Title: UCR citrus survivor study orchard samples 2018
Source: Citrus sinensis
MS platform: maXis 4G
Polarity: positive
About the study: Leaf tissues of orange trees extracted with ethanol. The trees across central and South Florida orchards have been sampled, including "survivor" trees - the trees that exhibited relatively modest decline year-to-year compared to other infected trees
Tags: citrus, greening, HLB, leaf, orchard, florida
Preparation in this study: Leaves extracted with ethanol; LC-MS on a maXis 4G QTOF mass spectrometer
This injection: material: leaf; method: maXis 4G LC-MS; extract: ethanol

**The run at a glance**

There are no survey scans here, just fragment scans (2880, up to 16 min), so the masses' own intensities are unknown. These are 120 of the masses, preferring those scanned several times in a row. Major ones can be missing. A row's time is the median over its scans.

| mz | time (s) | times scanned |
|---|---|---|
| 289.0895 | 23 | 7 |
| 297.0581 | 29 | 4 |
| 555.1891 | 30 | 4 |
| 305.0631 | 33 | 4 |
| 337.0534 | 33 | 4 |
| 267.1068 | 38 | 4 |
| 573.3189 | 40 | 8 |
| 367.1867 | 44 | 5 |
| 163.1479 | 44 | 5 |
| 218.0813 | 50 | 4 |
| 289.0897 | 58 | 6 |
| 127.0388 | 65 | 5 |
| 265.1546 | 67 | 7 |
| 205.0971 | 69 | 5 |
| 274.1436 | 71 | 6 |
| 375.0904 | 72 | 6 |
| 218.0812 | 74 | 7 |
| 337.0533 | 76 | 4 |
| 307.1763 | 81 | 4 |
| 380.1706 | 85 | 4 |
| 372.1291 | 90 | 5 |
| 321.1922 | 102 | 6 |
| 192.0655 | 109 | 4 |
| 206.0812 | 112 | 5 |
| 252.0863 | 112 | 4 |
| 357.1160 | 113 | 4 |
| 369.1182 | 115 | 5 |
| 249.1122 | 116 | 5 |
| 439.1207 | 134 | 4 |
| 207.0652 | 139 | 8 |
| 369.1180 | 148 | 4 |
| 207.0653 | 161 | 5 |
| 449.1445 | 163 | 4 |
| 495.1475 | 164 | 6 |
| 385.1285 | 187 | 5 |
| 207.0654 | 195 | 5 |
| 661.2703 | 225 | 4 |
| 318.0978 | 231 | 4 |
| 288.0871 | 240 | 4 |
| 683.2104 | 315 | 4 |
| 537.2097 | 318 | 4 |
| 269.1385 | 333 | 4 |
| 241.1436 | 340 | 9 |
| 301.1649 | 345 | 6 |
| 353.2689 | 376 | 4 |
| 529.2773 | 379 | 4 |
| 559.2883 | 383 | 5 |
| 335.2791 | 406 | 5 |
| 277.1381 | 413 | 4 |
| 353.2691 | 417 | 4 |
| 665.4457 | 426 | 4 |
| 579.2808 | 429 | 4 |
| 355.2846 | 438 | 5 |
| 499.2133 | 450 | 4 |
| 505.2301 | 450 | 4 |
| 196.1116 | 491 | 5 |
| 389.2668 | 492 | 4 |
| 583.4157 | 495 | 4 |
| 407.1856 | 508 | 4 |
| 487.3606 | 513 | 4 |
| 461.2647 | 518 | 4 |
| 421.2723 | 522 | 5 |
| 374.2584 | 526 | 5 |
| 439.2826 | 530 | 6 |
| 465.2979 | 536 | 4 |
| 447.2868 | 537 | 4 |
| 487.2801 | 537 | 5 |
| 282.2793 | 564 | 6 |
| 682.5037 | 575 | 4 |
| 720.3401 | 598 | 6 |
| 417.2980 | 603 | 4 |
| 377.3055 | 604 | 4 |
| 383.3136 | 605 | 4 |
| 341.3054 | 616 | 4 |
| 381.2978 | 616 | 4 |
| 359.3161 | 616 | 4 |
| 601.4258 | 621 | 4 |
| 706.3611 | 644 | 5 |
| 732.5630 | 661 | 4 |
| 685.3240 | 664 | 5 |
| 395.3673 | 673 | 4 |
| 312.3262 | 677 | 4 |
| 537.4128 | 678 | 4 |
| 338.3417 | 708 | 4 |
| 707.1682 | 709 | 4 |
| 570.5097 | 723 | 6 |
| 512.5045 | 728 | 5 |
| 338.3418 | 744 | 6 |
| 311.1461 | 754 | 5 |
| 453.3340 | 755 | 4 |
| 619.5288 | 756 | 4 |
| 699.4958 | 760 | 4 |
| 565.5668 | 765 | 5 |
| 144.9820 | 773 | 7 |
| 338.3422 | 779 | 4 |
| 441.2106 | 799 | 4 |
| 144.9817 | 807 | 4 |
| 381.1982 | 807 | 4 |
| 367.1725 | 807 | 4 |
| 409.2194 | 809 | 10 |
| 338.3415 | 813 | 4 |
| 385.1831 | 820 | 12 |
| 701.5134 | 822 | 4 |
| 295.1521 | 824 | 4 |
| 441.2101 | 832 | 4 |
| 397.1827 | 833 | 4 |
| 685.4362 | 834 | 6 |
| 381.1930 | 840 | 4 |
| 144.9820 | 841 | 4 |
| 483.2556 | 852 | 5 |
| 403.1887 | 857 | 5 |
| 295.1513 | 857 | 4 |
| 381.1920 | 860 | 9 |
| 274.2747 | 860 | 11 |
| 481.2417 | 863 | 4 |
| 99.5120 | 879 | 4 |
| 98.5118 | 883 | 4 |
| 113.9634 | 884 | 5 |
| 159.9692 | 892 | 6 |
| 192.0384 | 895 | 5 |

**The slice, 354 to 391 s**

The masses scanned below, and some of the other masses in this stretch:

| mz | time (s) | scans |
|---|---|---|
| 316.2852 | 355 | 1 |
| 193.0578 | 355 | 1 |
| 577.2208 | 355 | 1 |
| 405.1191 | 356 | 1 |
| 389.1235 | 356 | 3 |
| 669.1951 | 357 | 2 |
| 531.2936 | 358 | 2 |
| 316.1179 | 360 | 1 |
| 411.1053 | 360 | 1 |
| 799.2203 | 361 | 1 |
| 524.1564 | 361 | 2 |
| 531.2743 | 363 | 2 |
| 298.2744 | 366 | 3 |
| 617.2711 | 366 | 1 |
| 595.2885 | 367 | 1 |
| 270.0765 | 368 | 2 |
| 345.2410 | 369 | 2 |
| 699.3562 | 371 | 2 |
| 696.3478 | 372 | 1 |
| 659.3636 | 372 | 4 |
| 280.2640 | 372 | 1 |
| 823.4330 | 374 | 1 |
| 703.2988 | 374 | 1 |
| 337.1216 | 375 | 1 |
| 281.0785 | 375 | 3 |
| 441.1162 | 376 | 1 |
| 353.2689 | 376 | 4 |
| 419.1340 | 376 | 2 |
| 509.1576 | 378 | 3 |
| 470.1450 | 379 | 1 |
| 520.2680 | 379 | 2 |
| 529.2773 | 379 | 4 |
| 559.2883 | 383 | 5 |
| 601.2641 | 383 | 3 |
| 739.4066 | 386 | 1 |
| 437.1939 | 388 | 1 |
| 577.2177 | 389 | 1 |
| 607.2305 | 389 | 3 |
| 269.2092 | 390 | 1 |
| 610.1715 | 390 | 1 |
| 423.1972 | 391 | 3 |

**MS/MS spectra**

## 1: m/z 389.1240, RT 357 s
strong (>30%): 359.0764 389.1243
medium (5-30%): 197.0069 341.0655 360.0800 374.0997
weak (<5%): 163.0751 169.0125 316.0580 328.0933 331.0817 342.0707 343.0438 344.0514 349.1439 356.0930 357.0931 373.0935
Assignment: Fragment formulas: 359.0764 C18H15O8+, 341.0655 C18H13O7+, 331.0817 C17H15O7+, 169.0125 C7H5O5+, 163.0751 C10H11O2+. 5-Demethylnobiletin, C20H20O8, [M+H]+, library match (level 2). SMILES COc1ccc(-c2cc(=O)c3c(O)c(OC)c(OC)c(OC)c3o2)cc1OC

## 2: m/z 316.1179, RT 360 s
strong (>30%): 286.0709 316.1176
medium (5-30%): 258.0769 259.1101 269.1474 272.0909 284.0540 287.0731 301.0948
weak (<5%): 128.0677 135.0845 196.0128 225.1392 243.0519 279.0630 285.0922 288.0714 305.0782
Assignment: Ion C17H18NO5+, likely [M+H]+ of C17H17NO5; structure open. A better scan would help confirm this. Estimated probability 0.76.

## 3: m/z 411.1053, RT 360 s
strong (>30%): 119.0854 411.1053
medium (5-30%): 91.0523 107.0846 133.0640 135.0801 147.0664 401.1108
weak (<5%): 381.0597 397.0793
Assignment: Elutes with scan 1, and together they fit one molecule, C20H20O8, as [M+H]+ there and [M+Na]+ here. That would make the ion C20H20NaO8+.

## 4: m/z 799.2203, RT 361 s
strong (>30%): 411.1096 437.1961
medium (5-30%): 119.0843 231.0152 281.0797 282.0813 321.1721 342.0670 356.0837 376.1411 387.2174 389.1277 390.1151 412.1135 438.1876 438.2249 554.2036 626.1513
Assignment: Comes out with scan 1, and together they fit one molecule, C20H20O8, as [M+H]+ there and [2M+Na]+ here. The ion is then C40H40NaO16+.
Structure candidates for C20H20O8 [2M+Na]+, most likely first:
12% 5-Demethylnobiletin, COc1ccc(-c2cc(=O)c3c(O)c(OC)c(OC)c(OC)c3o2)cc1OC
88% not listed

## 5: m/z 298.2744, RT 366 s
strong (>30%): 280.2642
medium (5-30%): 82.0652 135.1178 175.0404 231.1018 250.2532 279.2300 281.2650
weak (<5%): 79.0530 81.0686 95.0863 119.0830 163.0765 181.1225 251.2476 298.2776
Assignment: Mass differences fit H2O to 280.2642. The ion is C18H36NO2+. A better scan would help confirm this. Estimated probability 0.97.

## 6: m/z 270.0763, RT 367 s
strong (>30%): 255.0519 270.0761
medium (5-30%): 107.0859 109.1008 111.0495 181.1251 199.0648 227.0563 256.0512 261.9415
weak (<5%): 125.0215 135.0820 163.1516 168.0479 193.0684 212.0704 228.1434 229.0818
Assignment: Best ion formula, uncertain: C15H12NO4+.

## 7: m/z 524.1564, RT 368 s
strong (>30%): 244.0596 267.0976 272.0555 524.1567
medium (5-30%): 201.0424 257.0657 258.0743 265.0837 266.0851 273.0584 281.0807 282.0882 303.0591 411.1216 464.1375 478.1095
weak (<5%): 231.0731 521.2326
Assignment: Unknown.

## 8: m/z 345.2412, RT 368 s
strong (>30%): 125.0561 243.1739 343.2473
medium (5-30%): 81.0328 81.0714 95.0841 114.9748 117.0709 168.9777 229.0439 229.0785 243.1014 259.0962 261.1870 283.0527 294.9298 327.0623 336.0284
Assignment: Best ion formula, uncertain: C20H34NaO3+. A better scan would help confirm this.

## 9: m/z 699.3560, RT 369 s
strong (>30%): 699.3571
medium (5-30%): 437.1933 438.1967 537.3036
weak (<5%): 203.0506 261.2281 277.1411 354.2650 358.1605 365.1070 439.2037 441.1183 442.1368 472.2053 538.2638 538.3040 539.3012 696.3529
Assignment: Mass differences fit C6H10O5 to 537.3036. Best ion formula, uncertain: C33H56NaO14+. A better scan would help confirm this.

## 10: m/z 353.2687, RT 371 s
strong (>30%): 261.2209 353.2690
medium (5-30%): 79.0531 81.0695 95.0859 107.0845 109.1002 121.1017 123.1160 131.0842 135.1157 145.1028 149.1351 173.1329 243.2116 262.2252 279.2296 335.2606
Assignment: The ion is C21H37O4+. A better scan would help confirm this. Estimated probability 0.98.

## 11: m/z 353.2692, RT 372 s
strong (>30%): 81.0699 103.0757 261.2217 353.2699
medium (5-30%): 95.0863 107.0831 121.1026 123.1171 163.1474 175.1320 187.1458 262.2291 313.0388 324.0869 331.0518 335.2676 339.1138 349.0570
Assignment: Peaks explained: 261.2217 C18H29O+, 163.1474 C12H19+, 103.0757 C5H11O2+, 81.0699 C6H9+. Best ion formula, uncertain: C21H37O4+. Estimated probability 0.83.

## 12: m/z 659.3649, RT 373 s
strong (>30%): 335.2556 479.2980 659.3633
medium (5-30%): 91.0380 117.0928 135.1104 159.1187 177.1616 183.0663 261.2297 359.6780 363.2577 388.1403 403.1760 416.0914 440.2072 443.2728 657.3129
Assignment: The ion is C33H55O13+. A better scan would help confirm this.

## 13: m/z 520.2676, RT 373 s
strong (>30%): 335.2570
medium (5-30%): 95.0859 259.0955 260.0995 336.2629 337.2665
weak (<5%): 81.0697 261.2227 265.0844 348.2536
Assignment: Fragments: 335.2570 C21H35O3+, 259.0955 C15H15O4+, 95.0859 C7H11+, 81.0697 C6H9+. The ion is C24H43NO9P+. Estimated probability 1.00.

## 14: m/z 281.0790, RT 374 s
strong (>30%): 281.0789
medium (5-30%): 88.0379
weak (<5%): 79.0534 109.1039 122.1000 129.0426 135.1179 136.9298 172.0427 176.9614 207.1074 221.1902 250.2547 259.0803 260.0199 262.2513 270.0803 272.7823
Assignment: Best ion formula, uncertain: C15H14NaO4+. A better scan would help confirm this.

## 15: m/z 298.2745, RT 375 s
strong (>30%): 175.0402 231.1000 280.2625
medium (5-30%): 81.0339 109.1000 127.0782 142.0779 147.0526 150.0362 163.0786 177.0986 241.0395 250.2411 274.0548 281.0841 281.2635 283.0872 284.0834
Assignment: Fragments: 280.2625 C18H34NO+, 81.0339 C5H5O+. The ion is C18H36NO2+. Some main peaks are unassigned, so the spectrum may be mixed.

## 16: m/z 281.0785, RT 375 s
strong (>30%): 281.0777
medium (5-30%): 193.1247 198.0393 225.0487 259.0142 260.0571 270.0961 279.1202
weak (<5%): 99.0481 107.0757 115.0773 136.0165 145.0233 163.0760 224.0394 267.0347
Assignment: Best ion formula, uncertain: C15H14NaO4+. A better scan would help confirm this.

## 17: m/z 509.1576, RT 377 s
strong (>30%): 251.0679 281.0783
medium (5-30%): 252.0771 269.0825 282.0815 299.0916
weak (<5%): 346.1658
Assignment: Ion C29H26NaO7+, likely [M+Na]+ of C29H26O7; structure open. A better scan would help confirm this. Estimated probability 0.83.

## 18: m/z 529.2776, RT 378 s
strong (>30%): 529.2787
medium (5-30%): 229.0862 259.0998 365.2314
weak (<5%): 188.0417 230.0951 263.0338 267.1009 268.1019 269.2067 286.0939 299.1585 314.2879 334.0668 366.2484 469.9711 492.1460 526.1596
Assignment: Best ion formula, uncertain: C28H42NaO8+. A better scan would help confirm this.

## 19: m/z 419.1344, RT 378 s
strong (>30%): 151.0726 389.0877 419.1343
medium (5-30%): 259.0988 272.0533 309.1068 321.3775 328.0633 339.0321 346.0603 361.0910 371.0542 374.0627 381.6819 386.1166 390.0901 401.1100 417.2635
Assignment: The ion is C21H23O9+. A better scan would help confirm this.

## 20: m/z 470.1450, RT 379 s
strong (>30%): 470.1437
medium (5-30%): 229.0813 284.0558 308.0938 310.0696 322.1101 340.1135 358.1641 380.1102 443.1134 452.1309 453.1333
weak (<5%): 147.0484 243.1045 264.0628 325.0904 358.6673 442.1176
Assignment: No confident match or formula.

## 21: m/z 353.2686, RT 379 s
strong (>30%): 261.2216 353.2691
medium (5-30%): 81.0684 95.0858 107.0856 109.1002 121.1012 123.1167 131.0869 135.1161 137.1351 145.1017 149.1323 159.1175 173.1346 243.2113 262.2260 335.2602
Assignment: The ion is C21H37O4+. Estimated probability 1.00.

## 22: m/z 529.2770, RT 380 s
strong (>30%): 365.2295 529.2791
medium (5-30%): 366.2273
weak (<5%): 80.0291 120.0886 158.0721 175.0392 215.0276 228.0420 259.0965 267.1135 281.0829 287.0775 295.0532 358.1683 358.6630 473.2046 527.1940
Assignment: Best ion formula, uncertain: C28H42NaO8+. A better scan would help confirm this. Estimated probability 0.78.
Structure candidates for C28H42O8 [M+Na]+, most likely first:
14% C=C1CC2OC3C4C(CC(C)C(OC(=O)CCC)C24)C(C)COC3(C)C(OC(C)=O)CC1OC(C)=O
6% klyxumollin A, C=C1C(OC(C)=O)C(OC(C)=O)C(C(C)C)C2C1C1CC(C)C(=O)CCC(C)(OC(=O)CCC)C2O1
80% not listed

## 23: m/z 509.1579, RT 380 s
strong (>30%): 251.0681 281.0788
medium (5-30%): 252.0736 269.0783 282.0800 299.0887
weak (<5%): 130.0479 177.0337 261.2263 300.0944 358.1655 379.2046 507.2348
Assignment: Ion C29H26NaO7+, likely [M+Na]+ of C29H26O7; structure open. A better scan would help confirm this. Estimated probability 0.83.

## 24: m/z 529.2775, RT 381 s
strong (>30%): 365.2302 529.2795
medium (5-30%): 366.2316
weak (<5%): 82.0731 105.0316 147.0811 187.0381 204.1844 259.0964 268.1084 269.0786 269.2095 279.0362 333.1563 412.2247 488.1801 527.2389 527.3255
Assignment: Best ion formula, uncertain: C28H42NaO8+. A better scan would help confirm this. Estimated probability 0.73.
Structure candidates for C28H42O8 [M+Na]+, most likely first:
12% C=C1CC2OC3C4C(CC(C)C(OC(=O)CCC)C24)C(C)COC3(C)C(OC(C)=O)CC1OC(C)=O
5% klyxumollin A, C=C1C(OC(C)=O)C(OC(C)=O)C(C(C)C)C2C1C1CC(C)C(=O)CCC(C)(OC(=O)CCC)C2O1
83% not listed

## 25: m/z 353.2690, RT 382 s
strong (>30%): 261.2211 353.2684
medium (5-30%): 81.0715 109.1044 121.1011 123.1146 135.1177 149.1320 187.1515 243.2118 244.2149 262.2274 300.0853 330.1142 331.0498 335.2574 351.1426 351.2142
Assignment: Mass differences fit H2O to 335.2574. Fragment formulas: 335.2574 C21H35O3+, 261.2211 C18H29O+, 149.1320 C11H17+, 121.1011 C9H13+. A weak lead: MG 18:3, C21H36O4, [M+H]+. Estimated probability 0.69.

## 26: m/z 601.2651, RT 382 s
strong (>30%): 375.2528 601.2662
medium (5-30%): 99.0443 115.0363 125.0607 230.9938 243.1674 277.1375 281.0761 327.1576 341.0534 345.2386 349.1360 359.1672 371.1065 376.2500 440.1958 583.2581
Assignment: Best ion formula, uncertain: C27H46NaO11S+. A better scan would help confirm this. Estimated probability 0.80.

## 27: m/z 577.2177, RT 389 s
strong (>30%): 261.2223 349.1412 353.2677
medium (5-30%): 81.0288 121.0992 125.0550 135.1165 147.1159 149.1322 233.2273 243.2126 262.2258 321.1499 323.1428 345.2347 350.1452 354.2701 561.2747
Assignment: Fragments with one fitting formula: 149.1322 C11H17+, 135.1165 C10H15+.

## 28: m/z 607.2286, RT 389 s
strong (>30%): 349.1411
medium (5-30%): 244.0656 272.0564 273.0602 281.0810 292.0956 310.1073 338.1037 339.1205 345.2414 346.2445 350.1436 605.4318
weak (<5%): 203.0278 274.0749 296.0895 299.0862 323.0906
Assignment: Assigned product ions: 349.1411 C23H22FS+, 292.0956 C18H14NO3+, 244.0656 C7H15FNO5S+. C33H36FN2O6S+ fits the precursor's mass; [M+H]+ of C33H35FN2O6S. Structure not assigned.

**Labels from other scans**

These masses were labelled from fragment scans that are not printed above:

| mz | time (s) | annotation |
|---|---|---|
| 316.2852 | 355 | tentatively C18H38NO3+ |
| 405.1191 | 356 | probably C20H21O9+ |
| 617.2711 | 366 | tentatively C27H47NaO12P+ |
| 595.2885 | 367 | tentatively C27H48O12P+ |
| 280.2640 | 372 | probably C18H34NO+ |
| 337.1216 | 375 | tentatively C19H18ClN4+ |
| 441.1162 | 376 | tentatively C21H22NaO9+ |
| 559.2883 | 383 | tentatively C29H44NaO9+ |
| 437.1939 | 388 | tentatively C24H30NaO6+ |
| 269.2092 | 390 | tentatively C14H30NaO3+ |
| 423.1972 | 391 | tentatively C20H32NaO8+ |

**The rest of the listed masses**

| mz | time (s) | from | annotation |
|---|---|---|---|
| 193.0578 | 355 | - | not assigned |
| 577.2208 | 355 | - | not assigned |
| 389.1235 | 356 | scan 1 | putatively 5-Demethylnobiletin, C20H20O8 [M+H]+ |
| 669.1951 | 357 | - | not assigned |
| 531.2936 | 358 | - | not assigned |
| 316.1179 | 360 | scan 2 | probably C17H17NO5 [M+H]+ |
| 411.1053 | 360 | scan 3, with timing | probably [M+Na]+ of the molecule that gives 389.1235 (putatively 5-Demethylnobiletin) |
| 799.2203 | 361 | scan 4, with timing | probably [2M+Na]+ of the molecule that gives 389.1235 (putatively 5-Demethylnobiletin) |
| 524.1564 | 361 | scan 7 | not assigned |
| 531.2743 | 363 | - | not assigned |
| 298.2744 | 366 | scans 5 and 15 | probably C18H36NO2+ |
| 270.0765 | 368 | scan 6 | tentatively C15H12NO4+ |
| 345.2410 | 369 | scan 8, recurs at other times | tentatively C20H34NaO3+ (perhaps background, or a peak's tail) |
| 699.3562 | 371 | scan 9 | tentatively C33H56NaO14+ |
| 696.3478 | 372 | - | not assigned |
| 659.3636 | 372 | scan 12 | probably C33H55O13+ |
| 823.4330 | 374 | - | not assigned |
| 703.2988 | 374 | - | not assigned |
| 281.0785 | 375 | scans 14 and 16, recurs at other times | tentatively C15H14NaO4+ (perhaps background, or a peak's tail) |
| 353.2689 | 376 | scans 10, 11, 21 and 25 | tentatively MG 18:3, C21H36O4 [M+H]+ |
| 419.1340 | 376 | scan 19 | probably C21H23O9+ |
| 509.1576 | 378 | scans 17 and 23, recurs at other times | probably C29H26O7 [M+Na]+ (perhaps background, or a peak's tail) |
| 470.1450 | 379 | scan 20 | not assigned |
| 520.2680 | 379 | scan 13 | C24H43NO9P+ |
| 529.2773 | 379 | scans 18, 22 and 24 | tentatively C28H42NaO8+ |
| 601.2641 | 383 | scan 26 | tentatively C27H46NaO11S+ |
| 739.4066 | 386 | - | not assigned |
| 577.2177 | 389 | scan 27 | not assigned |
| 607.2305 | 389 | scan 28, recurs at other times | probably C33H35FN2O6S [M+H]+ (perhaps background, or a peak's tail) |
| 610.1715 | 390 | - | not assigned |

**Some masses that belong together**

- At 356 s, 3 masses probably come from one molecule, putatively 5-Demethylnobiletin (C20H20O8): 389.1235 [M+H]+, 411.1053 [M+Na]+ and 799.2203 [2M+Na]+.